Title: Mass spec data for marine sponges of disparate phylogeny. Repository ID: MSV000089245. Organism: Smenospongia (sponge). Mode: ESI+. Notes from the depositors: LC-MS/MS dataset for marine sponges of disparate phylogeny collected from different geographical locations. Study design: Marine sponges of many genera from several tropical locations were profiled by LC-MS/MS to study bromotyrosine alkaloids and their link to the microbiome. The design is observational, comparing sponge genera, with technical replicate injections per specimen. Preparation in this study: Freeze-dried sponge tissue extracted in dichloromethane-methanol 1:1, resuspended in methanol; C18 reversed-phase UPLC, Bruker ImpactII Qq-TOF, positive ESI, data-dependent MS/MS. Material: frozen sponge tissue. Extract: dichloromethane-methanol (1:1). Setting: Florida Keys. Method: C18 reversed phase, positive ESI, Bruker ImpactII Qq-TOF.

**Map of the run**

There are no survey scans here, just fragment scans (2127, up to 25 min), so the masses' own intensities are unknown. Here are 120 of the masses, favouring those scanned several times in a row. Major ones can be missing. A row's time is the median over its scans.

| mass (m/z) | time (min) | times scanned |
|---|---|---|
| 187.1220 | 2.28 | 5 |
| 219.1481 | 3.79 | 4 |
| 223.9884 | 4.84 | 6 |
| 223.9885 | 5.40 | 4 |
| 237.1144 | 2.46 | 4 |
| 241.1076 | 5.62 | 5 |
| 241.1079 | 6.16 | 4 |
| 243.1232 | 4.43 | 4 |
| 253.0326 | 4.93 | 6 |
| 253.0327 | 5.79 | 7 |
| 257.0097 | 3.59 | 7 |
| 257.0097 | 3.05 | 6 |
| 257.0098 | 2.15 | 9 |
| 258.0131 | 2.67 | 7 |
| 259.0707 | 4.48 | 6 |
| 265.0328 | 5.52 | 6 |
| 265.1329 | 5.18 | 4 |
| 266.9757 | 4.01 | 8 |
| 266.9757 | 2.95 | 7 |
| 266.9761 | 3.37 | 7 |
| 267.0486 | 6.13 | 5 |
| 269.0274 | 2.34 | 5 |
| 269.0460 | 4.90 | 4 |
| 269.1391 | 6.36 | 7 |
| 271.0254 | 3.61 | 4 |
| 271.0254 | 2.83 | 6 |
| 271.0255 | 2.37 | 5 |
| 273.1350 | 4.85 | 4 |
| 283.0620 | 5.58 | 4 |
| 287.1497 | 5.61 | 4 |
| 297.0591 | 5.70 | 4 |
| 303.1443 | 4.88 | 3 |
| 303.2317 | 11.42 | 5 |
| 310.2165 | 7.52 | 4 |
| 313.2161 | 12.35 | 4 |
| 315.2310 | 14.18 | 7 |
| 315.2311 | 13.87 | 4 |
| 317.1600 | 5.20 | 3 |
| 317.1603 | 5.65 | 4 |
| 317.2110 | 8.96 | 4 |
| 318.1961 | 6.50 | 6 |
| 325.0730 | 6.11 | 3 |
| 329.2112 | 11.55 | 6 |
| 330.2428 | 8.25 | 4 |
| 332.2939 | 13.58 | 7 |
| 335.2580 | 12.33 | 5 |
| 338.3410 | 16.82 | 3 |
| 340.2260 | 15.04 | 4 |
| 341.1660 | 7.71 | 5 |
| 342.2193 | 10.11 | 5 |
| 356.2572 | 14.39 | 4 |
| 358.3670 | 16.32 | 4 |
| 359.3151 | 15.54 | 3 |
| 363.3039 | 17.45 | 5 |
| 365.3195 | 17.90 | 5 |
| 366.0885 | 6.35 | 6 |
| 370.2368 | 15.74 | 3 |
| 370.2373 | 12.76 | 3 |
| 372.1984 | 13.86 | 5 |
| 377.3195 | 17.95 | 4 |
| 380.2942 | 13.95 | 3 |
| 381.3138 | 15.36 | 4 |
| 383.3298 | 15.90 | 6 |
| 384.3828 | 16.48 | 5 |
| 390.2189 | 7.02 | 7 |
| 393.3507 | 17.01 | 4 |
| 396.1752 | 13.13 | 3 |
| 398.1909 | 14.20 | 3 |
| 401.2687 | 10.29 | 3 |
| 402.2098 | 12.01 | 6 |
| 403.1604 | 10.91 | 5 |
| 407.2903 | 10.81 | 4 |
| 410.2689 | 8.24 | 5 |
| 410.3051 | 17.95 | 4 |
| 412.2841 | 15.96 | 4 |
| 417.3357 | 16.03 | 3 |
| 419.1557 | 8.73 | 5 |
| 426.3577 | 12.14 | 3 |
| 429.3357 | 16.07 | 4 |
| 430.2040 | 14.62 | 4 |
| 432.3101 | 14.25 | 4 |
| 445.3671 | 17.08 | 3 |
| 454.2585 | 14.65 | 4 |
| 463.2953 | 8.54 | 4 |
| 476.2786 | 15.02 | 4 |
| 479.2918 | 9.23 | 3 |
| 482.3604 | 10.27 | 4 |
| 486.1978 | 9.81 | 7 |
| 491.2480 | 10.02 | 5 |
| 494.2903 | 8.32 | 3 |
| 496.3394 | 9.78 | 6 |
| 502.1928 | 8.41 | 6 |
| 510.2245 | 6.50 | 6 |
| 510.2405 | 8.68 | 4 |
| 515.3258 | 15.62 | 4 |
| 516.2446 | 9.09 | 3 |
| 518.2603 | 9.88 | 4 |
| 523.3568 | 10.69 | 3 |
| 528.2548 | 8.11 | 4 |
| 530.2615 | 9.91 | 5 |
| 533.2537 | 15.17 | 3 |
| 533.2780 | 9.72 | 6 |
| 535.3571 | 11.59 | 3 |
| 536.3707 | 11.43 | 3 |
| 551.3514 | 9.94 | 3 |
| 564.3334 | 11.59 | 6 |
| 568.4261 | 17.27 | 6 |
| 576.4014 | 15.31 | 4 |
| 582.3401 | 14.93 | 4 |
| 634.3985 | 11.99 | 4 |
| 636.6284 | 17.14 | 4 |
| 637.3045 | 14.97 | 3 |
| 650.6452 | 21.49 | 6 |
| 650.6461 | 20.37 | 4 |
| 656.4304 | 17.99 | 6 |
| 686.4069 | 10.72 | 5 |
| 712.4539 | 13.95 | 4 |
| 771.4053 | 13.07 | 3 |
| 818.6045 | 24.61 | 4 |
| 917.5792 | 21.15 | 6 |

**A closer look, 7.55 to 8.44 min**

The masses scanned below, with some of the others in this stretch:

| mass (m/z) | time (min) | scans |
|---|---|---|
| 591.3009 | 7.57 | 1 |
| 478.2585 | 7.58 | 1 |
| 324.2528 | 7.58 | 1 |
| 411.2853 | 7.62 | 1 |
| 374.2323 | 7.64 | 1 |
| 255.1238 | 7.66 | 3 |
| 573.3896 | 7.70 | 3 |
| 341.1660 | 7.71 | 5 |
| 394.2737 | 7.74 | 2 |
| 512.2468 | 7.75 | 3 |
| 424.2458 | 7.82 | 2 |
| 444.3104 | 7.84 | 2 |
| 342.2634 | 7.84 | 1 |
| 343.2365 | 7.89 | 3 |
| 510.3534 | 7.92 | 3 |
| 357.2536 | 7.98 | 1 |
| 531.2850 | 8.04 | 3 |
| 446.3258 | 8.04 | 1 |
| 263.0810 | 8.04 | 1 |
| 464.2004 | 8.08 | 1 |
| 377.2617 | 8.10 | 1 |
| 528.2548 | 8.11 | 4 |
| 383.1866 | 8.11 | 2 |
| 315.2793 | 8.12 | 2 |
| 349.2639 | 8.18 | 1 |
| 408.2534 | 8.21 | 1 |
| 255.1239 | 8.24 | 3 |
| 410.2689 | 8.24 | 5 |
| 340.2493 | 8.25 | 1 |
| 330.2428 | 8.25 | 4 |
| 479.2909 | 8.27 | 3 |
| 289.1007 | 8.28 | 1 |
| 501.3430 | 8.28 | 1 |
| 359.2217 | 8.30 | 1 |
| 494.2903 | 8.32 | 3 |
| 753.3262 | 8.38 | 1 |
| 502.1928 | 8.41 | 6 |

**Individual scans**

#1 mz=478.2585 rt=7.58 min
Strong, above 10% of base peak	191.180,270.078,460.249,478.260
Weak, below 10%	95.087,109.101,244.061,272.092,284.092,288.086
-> Best ion formula, uncertain: C29H36NO5+.
Peaks:
95.087 C7H11+
109.101 C8H13+
244.061 C13H10NO4+
270.078 C15H12NO4+
272.092 C15H14NO4+
284.092 C16H14NO4+ loss of C13H22O
288.086 C15H14NO5+ loss of C14H22
460.249 C29H34NO4+ loss of H2O
478.260 C29H36NO5+ precursor

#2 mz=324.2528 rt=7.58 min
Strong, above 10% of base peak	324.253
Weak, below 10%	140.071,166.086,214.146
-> Ion formula C19H34NO3+; adduct and structure open.
Peaks:
140.071 C7H10NO2+ loss of C12H24O
166.086 C9H12NO2+ loss of C10H22O
324.253 C19H34NO3+ precursor

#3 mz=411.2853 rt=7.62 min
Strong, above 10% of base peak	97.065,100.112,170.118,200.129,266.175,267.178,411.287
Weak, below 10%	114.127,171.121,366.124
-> Best ion formula, uncertain: C22H39N2O5+.
Peaks:
97.065 C6H9O+
100.112 C6H14N+
114.127 C7H16N+
170.118 C9H16NO2+
200.129 C10H18NO3+
266.175 C15H24NO3+ loss of C7H15NO2
411.287 C22H39N2O5+ precursor

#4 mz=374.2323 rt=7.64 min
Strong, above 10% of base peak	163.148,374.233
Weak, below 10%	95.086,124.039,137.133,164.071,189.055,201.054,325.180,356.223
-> Likely formula C22H31NO4 ([M+H]+, ion C22H32NO4+).
Peaks:
95.086 C7H11+
124.039 C6H6NO2+
137.133 C10H17+
163.148 C12H19+
164.071 C9H10NO2+
189.055 C11H9O3+ loss of C11H23NO
201.054 C12H9O3+ loss of C10H23NO
325.180 C21H25O3+
356.223 C22H30NO3+ loss of H2O
374.233 C22H32NO4+ precursor

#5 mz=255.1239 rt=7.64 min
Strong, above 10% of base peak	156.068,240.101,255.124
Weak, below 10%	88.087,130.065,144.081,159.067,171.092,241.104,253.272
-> Likely formula C14H14N4O ([M+H]+, ion C14H15N4O+).
Peaks:
130.065 C9H8N+ loss of C5H7N3O
144.081 C10H10N+ loss of C4H5N3O
156.068 C10H8N2+•
159.067 C8H7N4+ loss of C6H8O
171.092 C11H11N2+ loss of C3H4N2O
240.101 C13H12N4O+•
255.124 C14H15N4O+ precursor
Possible structures for C14H14N4O [M+H]+ (probability):
[H]N=C1N(C)C(=O)C(=Cc2c[nH]c3ccccc23)N1C, p=20%
CN=C1N=C(O)C(=Cc2c[nH]c3ccccc23)N1C, p=20%
CNc1nc(C=C2C=Nc3ccccc32)c(O)n1C, p=11%
other, p=49%

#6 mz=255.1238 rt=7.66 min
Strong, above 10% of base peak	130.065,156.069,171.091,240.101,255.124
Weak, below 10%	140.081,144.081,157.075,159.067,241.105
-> Likely formula C14H14N4O ([M+H]+, ion C14H15N4O+).
Peaks:
130.065 C9H8N+ loss of C5H7N3O
140.081 C6H10N3O+ loss of C8H5N
144.081 C10H10N+ loss of C4H5N3O
156.069 C10H8N2+•
159.067 C8H7N4+ loss of C6H8O
171.091 C11H11N2+ loss of C3H4N2O
240.101 C13H12N4O+•
255.124 C14H15N4O+ precursor
Possible structures for C14H14N4O [M+H]+ (probability):
[H]N=C1N(C)C(=O)C(=Cc2c[nH]c3ccccc23)N1C, p=20%
CN=C1N=C(O)C(=Cc2c[nH]c3ccccc23)N1C, p=20%
CNc1nc(C=C2C=Nc3ccccc32)c(O)n1C, p=11%
other, p=49%

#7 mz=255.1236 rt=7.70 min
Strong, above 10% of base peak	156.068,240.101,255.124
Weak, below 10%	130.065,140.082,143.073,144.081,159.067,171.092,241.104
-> Likely formula C14H14N4O ([M+H]+, ion C14H15N4O+).
Peaks:
130.065 C9H8N+ loss of C5H7N3O
140.082 C6H10N3O+ loss of C8H5N
143.073 C10H9N+•
144.081 C10H10N+ loss of C4H5N3O
156.068 C10H8N2+•
159.067 C8H7N4+ loss of C6H8O
171.092 C11H11N2+ loss of C3H4N2O
240.101 C13H12N4O+•
255.124 C14H15N4O+ precursor
Possible structures for C14H14N4O [M+H]+ (probability):
[H]N=C1N(C)C(=O)C(=Cc2c[nH]c3ccccc23)N1C, p=20%
CN=C1N=C(O)C(=Cc2c[nH]c3ccccc23)N1C, p=20%
CNc1nc(C=C2C=Nc3ccccc32)c(O)n1C, p=11%
other, p=49%

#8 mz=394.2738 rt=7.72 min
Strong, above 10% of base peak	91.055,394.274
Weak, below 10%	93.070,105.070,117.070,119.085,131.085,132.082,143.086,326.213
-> Best ion formula, uncertain: C26H36NO2+.
Peaks:
91.055 C7H7+
93.070 C7H9+
105.070 C8H9+
117.070 C9H9+
119.085 C9H11+
131.085 C10H11+
132.082 C9H10N+
143.086 C11H11+
326.213 C21H28NO2+ loss of C5H8
394.274 C26H36NO2+ precursor
Possible structures (probability):
CN1C(=O)C=CC2(C)C3CCC4(C)C(c5ccc(CO)cc5)CCC4C3CCC12 as [M+H]+, p=10%
CC12CCC(O)CC1=CCC1C2CCC2(C)C(C(=O)C[n+]3ccccc3)CCC12 as [M]+, p=5%
other, p=85%

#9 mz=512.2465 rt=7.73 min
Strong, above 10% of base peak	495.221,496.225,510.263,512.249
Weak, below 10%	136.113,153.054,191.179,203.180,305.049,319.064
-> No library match. Formula: undetermined. Precursor loses NH3 to 495.221. By mass alone: 136.113 C9H14N+.

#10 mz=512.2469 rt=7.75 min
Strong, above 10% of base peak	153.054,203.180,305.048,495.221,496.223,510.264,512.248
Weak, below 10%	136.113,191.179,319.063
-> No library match. Formula: undetermined. Precursor loses NH3 to 495.221. By mass alone: 136.113 C9H14N+.

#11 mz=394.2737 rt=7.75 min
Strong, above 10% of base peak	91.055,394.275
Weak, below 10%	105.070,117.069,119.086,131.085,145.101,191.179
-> Best ion formula, uncertain: C26H36NO2+.
Peaks:
91.055 C7H7+
105.070 C8H9+
117.069 C9H9+
119.086 C9H11+
131.085 C10H11+
145.101 C11H13+
394.275 C26H36NO2+ precursor

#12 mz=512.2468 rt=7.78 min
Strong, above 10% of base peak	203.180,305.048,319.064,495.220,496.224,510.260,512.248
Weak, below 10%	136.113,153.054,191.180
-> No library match. Formula: undetermined. Precursor loses NH3 to 495.220. By mass alone: 136.113 C9H14N+.

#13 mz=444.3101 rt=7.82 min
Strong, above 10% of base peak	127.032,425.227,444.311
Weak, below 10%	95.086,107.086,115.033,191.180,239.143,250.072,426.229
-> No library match. Formula: undetermined. By mass alone: 107.086 C8H11+, 95.086 C7H11+.

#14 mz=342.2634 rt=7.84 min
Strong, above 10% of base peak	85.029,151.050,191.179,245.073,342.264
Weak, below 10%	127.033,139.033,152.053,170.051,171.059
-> Ion formula C19H36NO4+; adduct and structure open. A better scan would help confirm this. Much of the strong signal is not assigned to this ion.

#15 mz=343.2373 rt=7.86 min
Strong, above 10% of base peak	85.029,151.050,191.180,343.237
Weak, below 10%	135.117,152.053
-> Likely formula C21H30N2O2 ([M+H]+, ion C21H31N2O2+).
Peaks:
85.029 C4H5O2+
135.117 C10H15+
151.050 C7H7N2O2+ loss of C14H24
343.237 C21H31N2O2+ precursor
Possible structures for C21H30N2O2 [M+H]+ (probability):
C=C1CCCC2C1(C)CCC(C)C2(C)CC1=C(N)C(=O)C=C(N)C1=O, p=29%
other, p=71%

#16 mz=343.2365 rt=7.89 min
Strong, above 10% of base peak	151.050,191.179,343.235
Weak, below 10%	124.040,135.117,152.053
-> Likely formula C21H30N2O2 ([M+H]+, ion C21H31N2O2+).
Peaks:
124.040 C6H6NO2+
135.117 C10H15+
151.050 C7H7N2O2+ loss of C14H24
343.235 C21H31N2O2+ precursor
Possible structures for C21H30N2O2 [M+H]+ (probability):
C=C1CCCC2C1(C)CCC(C)C2(C)CC1=C(N)C(=O)C=C(N)C1=O, p=29%
other, p=71%

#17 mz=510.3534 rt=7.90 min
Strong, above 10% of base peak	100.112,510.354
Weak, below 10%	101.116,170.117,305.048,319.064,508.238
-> Best ion formula, uncertain: C30H49NNaO4+. Another ion of the same compound would help confirm this.
Peaks:
100.112 C6H14N+
170.117 C9H16NO2+
510.354 C30H49NNaO4+ precursor

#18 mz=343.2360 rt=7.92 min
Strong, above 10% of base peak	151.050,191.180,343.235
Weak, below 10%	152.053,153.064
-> Likely formula C21H30N2O2 ([M+H]+, ion C21H31N2O2+).
Peaks:
151.050 C7H7N2O2+ loss of C14H24
343.235 C21H31N2O2+ precursor
Possible structures for C21H30N2O2 [M+H]+ (probability):
C=C1CCCC2C1(C)CCC(C)C2(C)CC1=C(N)C(=O)C=C(N)C1=O, p=29%
other, p=71%

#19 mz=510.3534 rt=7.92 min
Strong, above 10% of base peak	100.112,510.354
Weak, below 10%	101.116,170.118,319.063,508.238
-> Best ion formula, uncertain: C30H49NNaO4+. Another ion of the same compound would help confirm this.
Peaks:
100.112 C6H14N+
170.118 C9H16NO2+
510.354 C30H49NNaO4+ precursor

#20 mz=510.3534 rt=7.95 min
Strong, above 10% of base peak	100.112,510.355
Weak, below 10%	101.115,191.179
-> Best ion formula, uncertain: C30H49NNaO4+. Another ion of the same compound would help confirm this.
Peaks:
100.112 C6H14N+
510.355 C30H49NNaO4+ precursor

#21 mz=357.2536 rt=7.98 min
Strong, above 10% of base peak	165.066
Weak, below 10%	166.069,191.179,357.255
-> Best ion formula, uncertain: C22H33N2O2+.
Peaks:
165.066 C8H9N2O2+ loss of C14H24
357.255 C22H33N2O2+ precursor

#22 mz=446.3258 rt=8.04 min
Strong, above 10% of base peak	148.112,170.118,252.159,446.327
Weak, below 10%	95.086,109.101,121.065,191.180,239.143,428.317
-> Ion formula C27H44NO4+; adduct and structure open.
Peaks:
95.086 C7H11+
109.101 C8H13+
121.065 C8H9O+
148.112 C10H14N+
170.118 C9H16NO2+
239.143 C17H19O+
252.159 C14H22NO3+ loss of C13H22O
428.317 C27H42NO3+ loss of H2O
446.327 C27H44NO4+ precursor

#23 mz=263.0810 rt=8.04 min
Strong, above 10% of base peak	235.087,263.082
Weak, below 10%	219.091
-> Likely formula C16H10N2O2 ([M+H]+, ion C16H11N2O2+).
Peaks:
219.091 C15H11N2+ loss of CO2
235.087 C15H11N2O+ loss of CO
263.082 C16H11N2O2+ precursor

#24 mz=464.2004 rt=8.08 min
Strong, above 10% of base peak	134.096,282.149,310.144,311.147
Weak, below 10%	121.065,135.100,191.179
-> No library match. Tentative formulas, best first: C26H30N3O3S+ 0.17. By mass alone: 134.096 C9H12N+.

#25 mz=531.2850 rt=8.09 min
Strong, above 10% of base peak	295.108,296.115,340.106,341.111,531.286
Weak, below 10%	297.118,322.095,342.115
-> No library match. Tentative formulas, best first: C32H39N2O5+ 0.08.

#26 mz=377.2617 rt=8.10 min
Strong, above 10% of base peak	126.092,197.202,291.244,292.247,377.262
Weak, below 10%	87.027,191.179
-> Best ion formula, uncertain: C21H34N3O3+. What was isolated is the M+1 isotope of that ion.

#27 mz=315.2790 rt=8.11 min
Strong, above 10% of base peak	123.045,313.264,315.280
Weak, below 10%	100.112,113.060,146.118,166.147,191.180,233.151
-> Best ion formula, uncertain: C21H35N2+. Another ion of the same compound would help confirm this.

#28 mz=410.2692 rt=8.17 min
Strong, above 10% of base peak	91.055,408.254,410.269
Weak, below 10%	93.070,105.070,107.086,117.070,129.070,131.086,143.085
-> Best ion formula, uncertain: C26H36NO3+.

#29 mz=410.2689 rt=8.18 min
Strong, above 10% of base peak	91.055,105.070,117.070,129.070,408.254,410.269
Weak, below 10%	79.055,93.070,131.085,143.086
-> Best ion formula, uncertain: C26H36NO3+.

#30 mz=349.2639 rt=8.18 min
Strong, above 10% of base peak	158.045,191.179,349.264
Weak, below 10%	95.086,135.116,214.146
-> Best ion formula, uncertain: C24H33N2+.
Peaks:
95.086 C7H11+
135.116 C10H15+
214.146 C14H18N2+•
349.264 C24H33N2+ precursor

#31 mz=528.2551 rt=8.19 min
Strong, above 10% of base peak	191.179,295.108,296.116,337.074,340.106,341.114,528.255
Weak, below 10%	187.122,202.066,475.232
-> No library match. Formula: undetermined.

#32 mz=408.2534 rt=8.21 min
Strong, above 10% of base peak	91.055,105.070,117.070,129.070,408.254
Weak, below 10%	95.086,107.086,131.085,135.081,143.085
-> Likely formula C26H33NO3 ([M+H]+, ion C26H34NO3+).
Peaks:
91.055 C7H7+
95.086 C7H11+
105.070 C8H9+
107.086 C8H11+
117.070 C9H9+
129.070 C10H9+
131.085 C10H11+
135.081 C9H11O+
143.085 C11H11+
408.254 C26H34NO3+ precursor

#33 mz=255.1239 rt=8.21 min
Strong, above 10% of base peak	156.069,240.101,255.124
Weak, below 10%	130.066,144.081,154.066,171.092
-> Likely formula C14H14N4O ([M+H]+, ion C14H15N4O+).
Peaks:
130.066 C9H8N+ loss of C5H7N3O
144.081 C10H10N+ loss of C4H5N3O
154.066 C11H8N+ loss of C3H7N3O
156.069 C10H8N2+•
171.092 C11H11N2+ loss of C3H4N2O
240.101 C13H12N4O+•
255.124 C14H15N4O+ precursor
Possible structures for C14H14N4O [M+H]+ (probability):
[H]N=C1N(C)C(=O)C(=Cc2c[nH]c3ccccc23)N1C, p=39%
CN=C1N=C(O)C(=Cc2c[nH]c3ccccc23)N1C, p=20%
CNC1=NC(=Cc2c[nH]c3ccccc23)C(=O)N1C, p=7%
other, p=34%

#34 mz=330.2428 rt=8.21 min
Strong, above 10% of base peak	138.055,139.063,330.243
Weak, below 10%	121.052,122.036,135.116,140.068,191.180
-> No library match. Tentative formulas, best first: C21H32NO2+ 0.86. If right, neutral C21H31NO2, [M+H]+. Assuming C21H32NO2+: assigned product ions: 138.055 C7H8NO2+, 135.116 C10H15+.

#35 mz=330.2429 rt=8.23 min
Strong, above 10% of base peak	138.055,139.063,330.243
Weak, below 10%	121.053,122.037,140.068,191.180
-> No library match. Tentative formulas, best first: C21H32NO2+ 0.78. If right, neutral C21H31NO2, [M+H]+.

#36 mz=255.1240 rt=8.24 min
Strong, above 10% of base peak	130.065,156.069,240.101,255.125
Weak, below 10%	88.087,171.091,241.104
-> Likely formula C14H14N4O ([M+H]+, ion C14H15N4O+).
Peaks:
130.065 C9H8N+ loss of C5H7N3O
156.069 C10H8N2+•
171.091 C11H11N2+ loss of C3H4N2O
240.101 C13H12N4O+•
255.125 C14H15N4O+ precursor
Possible structures for C14H14N4O [M+H]+ (probability):
[H]N=C1N(C)C(=O)C(=Cc2c[nH]c3ccccc23)N1C, p=39%
CN=C1N=C(O)C(=Cc2c[nH]c3ccccc23)N1C, p=20%
CNC1=NC(=Cc2c[nH]c3ccccc23)C(=O)N1C, p=7%
other, p=34%

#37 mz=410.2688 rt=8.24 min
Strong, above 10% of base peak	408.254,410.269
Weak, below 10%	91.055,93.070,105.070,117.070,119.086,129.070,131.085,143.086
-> Best ion formula, uncertain: C26H36NO3+.

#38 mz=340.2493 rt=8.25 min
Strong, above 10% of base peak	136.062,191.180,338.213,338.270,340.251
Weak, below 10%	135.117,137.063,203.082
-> Best ion formula, uncertain: C20H30N5+.
Peaks:
135.117 C10H15+
136.062 C5H6N5+
340.251 C20H30N5+ precursor

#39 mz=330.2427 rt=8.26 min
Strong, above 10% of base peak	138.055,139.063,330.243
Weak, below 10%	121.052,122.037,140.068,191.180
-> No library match. Tentative formulas, best first: C21H32NO2+ 0.84. If right, neutral C21H31NO2, [M+H]+.

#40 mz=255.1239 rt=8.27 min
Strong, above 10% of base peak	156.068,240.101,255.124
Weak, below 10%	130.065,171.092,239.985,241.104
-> Likely formula C14H14N4O ([M+H]+, ion C14H15N4O+).
Peaks:
130.065 C9H8N+ loss of C5H7N3O
156.068 C10H8N2+•
171.092 C11H11N2+ loss of C3H4N2O
240.101 C13H12N4O+•
255.124 C14H15N4O+ precursor
Possible structures for C14H14N4O [M+H]+ (probability):
[H]N=C1N(C)C(=O)C(=Cc2c[nH]c3ccccc23)N1C, p=39%
CN=C1N=C(O)C(=Cc2c[nH]c3ccccc23)N1C, p=20%
CNC1=NC(=Cc2c[nH]c3ccccc23)C(=O)N1C, p=7%
other, p=34%

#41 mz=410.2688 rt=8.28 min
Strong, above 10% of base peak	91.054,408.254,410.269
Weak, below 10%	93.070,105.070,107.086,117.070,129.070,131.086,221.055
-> Best ion formula, uncertain: C26H36NO3+.

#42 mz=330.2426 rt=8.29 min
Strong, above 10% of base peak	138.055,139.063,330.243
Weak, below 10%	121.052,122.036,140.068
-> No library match. Tentative formulas, best first: C21H32NO2+ 0.80. If right, neutral C21H31NO2, [M+H]+.

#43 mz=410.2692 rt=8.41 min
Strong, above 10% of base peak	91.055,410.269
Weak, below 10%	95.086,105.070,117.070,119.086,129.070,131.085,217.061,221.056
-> Likely formula C26H35NO3 ([M+H]+, ion C26H36NO3+).
Peaks:
91.055 C7H7+
95.086 C7H11+
105.070 C8H9+
117.070 C9H9+
119.086 C9H11+
129.070 C10H9+
131.085 C10H11+
410.269 C26H36NO3+ precursor

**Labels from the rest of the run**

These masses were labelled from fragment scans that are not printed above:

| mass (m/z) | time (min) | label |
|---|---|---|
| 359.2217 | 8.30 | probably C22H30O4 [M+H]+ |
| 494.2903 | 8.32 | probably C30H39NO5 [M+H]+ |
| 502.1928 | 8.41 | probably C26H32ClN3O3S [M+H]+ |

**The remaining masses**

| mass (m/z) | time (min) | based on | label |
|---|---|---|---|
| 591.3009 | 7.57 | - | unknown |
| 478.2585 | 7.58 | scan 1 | tentatively C29H36NO5+ |
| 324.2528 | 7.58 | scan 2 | C19H34NO3+ |
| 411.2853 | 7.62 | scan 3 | tentatively C22H39N2O5+ |
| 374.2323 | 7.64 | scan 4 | probably C22H31NO4 [M+H]+ |
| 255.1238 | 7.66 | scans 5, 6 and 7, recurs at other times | probably C14H14N4O [M+H]+ (perhaps background, or a peak's tail) |
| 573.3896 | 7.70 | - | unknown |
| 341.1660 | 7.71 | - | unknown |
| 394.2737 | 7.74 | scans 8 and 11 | tentatively C26H36NO2+ |
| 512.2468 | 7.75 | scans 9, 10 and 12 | unknown |
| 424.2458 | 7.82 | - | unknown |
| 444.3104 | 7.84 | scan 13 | unknown |
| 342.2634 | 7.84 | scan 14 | probably C19H36NO4+ (the spectrum may be mixed) |
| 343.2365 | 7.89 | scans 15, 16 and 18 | probably C21H30N2O2 [M+H]+ |
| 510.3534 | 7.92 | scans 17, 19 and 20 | tentatively C30H49NNaO4+ |
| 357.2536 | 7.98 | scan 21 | tentatively C22H33N2O2+ |
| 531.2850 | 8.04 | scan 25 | unknown |
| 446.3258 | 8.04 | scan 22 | C27H44NO4+ |
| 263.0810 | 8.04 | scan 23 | probably C16H10N2O2 [M+H]+ |
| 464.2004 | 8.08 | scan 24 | unknown |
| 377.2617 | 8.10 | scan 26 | perhaps an isotope peak of C21H34N3O3+ |
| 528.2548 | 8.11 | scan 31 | unknown |
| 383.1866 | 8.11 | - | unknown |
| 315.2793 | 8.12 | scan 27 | tentatively C21H35N2+ |
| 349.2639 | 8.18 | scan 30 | tentatively C24H33N2+ |
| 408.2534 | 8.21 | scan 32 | probably C26H33NO3 [M+H]+ |
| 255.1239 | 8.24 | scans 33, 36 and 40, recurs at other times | probably C14H14N4O [M+H]+ (perhaps background, or a peak's tail) |
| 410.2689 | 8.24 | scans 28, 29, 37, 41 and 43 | probably C26H35NO3 [M+H]+ |
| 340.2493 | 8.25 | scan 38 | tentatively C20H30N5+ |
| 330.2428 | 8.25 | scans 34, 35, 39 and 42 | unknown |
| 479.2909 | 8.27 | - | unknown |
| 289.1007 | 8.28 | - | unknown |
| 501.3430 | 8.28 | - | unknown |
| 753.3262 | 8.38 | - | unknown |